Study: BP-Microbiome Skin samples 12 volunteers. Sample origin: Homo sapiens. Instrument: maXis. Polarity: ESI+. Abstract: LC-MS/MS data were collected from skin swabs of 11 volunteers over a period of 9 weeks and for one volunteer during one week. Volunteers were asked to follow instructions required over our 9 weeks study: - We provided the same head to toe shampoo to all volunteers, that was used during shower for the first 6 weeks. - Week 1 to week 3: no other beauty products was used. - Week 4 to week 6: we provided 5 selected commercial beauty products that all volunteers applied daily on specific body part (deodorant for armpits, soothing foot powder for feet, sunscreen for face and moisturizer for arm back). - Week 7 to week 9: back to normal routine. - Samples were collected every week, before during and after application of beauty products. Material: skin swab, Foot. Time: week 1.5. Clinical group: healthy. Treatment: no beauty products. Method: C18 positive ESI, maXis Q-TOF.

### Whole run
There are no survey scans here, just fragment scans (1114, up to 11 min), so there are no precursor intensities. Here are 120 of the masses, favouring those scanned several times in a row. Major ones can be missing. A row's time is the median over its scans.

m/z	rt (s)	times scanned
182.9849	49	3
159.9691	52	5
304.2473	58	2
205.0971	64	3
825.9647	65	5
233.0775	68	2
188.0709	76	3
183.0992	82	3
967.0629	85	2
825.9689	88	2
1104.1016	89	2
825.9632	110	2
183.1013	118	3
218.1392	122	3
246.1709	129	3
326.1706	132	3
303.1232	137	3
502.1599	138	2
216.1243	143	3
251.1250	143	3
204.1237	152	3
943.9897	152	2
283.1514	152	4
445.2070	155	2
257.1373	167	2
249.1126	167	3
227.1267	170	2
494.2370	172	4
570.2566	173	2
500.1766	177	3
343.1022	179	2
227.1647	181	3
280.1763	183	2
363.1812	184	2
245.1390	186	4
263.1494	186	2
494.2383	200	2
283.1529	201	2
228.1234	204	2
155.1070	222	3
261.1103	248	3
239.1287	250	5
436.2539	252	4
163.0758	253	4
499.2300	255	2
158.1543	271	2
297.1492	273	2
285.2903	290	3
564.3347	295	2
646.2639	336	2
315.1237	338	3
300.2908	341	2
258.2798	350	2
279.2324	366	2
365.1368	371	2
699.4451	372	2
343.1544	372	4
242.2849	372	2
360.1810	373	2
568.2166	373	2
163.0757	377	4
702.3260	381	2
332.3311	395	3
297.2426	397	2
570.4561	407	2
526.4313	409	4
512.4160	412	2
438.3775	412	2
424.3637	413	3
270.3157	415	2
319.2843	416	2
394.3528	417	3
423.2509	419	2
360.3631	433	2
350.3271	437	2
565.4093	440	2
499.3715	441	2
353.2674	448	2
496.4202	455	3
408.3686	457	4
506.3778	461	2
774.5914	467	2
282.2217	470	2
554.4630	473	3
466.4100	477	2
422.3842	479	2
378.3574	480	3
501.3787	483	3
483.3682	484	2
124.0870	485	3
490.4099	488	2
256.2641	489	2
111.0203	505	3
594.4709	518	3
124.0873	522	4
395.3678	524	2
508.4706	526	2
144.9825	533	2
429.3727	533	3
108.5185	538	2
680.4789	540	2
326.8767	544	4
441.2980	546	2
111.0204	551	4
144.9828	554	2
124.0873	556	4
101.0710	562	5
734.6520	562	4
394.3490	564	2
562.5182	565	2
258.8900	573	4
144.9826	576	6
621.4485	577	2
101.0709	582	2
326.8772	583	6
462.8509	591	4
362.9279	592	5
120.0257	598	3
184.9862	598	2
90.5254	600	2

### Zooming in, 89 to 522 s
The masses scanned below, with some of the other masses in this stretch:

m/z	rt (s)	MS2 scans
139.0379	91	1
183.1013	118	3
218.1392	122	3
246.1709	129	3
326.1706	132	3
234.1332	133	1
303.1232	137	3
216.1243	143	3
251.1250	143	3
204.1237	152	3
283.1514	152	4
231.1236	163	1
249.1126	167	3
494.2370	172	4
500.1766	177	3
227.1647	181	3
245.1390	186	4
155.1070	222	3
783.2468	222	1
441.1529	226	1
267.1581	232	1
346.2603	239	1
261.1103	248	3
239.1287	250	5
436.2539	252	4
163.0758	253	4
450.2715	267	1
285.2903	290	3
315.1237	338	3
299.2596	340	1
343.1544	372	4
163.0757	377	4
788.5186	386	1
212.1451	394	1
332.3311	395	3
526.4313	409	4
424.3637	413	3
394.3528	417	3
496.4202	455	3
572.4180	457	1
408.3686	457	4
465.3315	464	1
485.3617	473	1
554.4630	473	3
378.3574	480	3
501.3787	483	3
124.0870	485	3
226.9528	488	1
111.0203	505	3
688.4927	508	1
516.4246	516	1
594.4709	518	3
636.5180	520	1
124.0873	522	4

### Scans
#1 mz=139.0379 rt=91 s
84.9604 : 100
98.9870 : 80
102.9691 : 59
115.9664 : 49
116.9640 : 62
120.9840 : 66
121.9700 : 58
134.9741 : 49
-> Tentative composition C7H7O3+. A better scan would help confirm this. Some main peaks are unassigned, so the spectrum may be mixed.

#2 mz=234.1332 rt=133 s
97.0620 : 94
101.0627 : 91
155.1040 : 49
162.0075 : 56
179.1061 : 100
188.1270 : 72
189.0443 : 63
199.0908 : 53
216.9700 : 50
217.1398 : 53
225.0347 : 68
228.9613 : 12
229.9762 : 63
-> Tentative composition C10H20NO5+. This ion alone may not settle the call. Some main peaks are unassigned, so the spectrum may be mixed.

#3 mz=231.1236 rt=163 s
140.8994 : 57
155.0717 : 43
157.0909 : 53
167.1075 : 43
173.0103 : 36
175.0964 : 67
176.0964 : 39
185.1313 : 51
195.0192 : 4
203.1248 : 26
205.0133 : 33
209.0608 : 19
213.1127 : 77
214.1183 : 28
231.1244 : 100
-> Tentative composition C11H19O5+. A better scan would help confirm this.

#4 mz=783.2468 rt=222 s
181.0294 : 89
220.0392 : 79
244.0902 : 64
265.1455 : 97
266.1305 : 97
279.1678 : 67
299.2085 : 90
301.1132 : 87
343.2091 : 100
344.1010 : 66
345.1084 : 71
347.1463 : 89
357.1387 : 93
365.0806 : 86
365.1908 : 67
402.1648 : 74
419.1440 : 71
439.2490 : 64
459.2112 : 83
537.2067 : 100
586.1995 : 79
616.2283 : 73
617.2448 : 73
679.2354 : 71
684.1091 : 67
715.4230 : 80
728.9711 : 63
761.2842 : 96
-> Tentative composition C37H44NaO17+. This ion alone may not settle the call.
Fragment ions:
  265.1455 = C15H21O4+
  301.1132 = C10H21O10+
  345.1084 = C20H18NaO4+
  357.1387 = C13H25O11+

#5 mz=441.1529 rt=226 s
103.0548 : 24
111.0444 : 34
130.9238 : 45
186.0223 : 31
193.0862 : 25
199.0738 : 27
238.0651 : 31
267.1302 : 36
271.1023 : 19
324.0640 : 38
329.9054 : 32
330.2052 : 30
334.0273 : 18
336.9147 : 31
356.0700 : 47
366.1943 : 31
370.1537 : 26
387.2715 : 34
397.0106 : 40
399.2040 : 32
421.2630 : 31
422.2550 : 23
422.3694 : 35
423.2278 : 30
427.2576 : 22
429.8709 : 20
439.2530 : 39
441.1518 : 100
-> The ion is C22H26NaO8+. This ion alone may not settle the call. Some main peaks are unassigned, so the spectrum may be mixed.

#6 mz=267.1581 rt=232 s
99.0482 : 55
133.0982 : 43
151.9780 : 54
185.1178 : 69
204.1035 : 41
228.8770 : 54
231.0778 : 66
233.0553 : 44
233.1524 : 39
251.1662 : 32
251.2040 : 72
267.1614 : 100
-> Tentative composition C15H23O4+. May be an in-source fragment. Some main peaks are unassigned, so the spectrum may be mixed.

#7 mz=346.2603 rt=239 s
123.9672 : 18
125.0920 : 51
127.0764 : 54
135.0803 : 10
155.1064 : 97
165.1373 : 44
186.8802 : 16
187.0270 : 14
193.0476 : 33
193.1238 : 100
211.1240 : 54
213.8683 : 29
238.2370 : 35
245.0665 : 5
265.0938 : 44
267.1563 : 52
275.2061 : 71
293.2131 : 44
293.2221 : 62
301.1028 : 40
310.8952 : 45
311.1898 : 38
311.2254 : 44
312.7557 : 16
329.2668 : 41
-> Tentative composition C18H36NO5+. A better scan would help confirm this. Some main peaks are unassigned, so the spectrum may be mixed.

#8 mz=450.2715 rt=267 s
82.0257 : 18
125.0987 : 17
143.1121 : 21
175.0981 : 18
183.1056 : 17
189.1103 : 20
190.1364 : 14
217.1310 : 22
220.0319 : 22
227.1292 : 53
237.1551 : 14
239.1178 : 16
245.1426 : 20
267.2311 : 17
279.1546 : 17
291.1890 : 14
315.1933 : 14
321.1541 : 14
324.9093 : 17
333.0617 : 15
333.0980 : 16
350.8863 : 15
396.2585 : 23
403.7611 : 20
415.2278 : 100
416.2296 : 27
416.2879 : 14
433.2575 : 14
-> The ion is C21H40NO9+. A better scan would help confirm this.

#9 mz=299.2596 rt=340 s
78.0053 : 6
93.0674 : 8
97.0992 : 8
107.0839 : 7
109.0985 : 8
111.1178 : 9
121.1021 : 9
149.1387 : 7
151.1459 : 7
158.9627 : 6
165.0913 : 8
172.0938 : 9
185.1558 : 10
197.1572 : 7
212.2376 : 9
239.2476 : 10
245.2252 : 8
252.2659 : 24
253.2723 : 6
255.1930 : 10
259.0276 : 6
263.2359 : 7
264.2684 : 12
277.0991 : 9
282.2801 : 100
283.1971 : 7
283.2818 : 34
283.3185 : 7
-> The ion is C18H35O3+. A better scan would help confirm this. Some main peaks are unassigned, so the spectrum may be mixed.

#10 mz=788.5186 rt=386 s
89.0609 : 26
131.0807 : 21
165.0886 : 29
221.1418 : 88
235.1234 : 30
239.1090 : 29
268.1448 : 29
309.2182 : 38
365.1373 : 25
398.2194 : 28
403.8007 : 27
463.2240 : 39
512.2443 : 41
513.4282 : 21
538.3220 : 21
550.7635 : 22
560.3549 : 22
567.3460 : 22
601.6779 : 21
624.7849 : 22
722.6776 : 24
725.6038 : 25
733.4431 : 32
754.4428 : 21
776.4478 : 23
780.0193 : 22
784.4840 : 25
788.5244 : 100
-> Low-mass fragments fit 131.0807 C5H11N2O2+, 89.0609 C4H9O2+.

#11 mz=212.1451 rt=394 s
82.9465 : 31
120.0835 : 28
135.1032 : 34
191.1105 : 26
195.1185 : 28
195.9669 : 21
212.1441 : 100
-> The ion is C15H18N+. A better scan would help confirm this.

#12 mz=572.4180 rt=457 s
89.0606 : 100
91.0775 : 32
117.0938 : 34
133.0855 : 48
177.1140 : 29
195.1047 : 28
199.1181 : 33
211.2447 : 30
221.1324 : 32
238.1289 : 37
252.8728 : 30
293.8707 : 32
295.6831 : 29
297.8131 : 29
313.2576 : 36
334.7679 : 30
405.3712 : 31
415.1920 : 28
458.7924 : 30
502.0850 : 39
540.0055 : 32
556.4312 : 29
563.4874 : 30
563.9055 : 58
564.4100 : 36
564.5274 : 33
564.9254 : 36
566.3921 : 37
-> Low-mass fragments fit 89.0606 C4H9O2+.

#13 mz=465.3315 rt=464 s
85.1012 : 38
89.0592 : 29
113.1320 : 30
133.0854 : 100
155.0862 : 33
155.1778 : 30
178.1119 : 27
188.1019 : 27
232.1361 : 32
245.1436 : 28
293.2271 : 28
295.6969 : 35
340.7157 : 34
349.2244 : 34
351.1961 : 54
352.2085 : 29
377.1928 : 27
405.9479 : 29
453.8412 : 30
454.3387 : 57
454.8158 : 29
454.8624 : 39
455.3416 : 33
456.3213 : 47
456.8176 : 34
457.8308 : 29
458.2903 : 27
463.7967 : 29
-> Low-mass fragments fit 155.1778 C11H23+, 155.0862 C12H11+, 113.1320 C8H17+, 89.0592 C4H9O2+, 85.1012 C6H13+.

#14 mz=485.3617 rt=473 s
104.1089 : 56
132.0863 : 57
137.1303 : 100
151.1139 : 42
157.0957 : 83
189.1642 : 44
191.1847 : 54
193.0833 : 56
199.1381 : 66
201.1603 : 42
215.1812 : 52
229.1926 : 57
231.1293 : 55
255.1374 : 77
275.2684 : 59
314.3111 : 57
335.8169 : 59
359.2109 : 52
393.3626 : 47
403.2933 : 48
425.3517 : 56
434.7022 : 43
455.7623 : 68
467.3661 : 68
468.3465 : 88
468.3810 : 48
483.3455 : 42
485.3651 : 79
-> No confident match or formula.

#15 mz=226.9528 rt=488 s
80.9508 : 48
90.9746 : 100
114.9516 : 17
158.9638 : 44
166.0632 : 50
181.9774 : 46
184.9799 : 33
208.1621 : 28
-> Likely salt cluster ion. A better scan would help confirm this.

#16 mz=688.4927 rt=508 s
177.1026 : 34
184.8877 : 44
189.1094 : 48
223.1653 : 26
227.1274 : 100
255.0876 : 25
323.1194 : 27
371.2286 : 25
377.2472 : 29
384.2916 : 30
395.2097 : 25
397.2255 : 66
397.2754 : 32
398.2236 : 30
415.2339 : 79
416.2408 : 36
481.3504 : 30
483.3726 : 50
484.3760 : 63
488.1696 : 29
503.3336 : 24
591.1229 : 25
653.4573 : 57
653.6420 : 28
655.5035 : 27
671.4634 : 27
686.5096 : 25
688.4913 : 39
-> Mass differences fit NH3 to 671.4634, H2O + NH3 to 653.4573.

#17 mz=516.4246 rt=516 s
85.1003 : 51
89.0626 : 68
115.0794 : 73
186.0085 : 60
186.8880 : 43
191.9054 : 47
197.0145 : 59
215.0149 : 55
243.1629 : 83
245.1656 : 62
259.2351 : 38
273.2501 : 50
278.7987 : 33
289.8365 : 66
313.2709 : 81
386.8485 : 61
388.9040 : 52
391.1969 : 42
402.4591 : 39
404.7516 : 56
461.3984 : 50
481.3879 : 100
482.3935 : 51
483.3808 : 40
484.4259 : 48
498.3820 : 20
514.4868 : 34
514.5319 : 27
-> Tentative composition C29H58NO6+. Some main peaks are unassigned, so the spectrum may be mixed.

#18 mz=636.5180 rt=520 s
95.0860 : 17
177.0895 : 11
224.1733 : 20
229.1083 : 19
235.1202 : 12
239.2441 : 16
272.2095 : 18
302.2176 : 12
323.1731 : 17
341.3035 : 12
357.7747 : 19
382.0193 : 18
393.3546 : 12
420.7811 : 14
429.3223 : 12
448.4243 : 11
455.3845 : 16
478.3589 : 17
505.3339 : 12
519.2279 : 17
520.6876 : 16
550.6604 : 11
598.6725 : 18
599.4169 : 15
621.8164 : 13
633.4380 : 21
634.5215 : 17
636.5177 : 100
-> Tentative composition C36H71NNaO6+. This ion alone may not settle the call.

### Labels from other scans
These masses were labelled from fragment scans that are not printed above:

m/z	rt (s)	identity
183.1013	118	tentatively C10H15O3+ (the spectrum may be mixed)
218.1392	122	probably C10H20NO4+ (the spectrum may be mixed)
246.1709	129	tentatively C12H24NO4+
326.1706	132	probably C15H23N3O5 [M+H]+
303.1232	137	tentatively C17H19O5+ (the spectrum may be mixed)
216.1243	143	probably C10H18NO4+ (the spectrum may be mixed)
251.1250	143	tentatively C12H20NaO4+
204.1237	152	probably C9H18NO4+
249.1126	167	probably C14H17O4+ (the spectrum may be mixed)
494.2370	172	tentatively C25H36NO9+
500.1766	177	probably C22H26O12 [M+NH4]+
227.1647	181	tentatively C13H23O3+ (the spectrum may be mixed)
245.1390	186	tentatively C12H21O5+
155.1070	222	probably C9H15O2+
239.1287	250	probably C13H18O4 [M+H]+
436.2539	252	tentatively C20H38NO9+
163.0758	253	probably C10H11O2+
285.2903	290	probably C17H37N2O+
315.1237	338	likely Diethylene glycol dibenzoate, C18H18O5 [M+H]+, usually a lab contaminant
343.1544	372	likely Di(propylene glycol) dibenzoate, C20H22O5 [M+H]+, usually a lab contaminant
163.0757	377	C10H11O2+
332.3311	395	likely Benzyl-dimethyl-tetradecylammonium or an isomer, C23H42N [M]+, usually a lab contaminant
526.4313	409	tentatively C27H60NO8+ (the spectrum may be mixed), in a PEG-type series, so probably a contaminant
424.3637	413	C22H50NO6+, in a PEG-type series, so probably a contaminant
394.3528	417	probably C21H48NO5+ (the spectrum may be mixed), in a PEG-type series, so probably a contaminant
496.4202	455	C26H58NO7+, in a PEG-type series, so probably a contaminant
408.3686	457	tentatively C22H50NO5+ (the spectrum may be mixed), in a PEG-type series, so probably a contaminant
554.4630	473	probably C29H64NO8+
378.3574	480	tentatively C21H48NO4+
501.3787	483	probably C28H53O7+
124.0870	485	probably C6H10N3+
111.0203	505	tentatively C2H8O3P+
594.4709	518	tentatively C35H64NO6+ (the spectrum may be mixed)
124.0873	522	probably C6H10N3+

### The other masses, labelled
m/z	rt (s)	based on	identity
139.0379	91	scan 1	tentatively C7H7O3+ (the spectrum may be mixed)
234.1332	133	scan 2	tentatively C10H20NO5+ (the spectrum may be mixed)
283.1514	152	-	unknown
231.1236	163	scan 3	tentatively C11H19O5+
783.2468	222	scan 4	tentatively C37H44NaO17+
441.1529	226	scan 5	probably C22H26NaO8+ (the spectrum may be mixed)
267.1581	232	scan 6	tentatively C15H23O4+ (the spectrum may be mixed)
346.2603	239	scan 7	tentatively C18H36NO5+ (the spectrum may be mixed)
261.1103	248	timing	probably [M+Na]+ of the molecule that gives 239.1287 (C13H18O4)
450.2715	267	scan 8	probably C21H40NO9+
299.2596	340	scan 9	probably C18H35O3+ (the spectrum may be mixed)
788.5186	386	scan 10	unknown
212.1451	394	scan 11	probably C15H18N+
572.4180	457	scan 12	unknown
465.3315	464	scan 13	unknown
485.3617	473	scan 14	unknown
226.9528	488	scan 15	probably a salt cluster ion
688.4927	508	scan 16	unknown
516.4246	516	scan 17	tentatively C29H58NO6+ (the spectrum may be mixed)
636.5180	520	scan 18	tentatively C36H71NNaO6+

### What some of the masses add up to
- At 250 s, 2 masses probably come from one molecule, C13H18O4: 239.1287 [M+H]+ and 261.1103 [M+Na]+.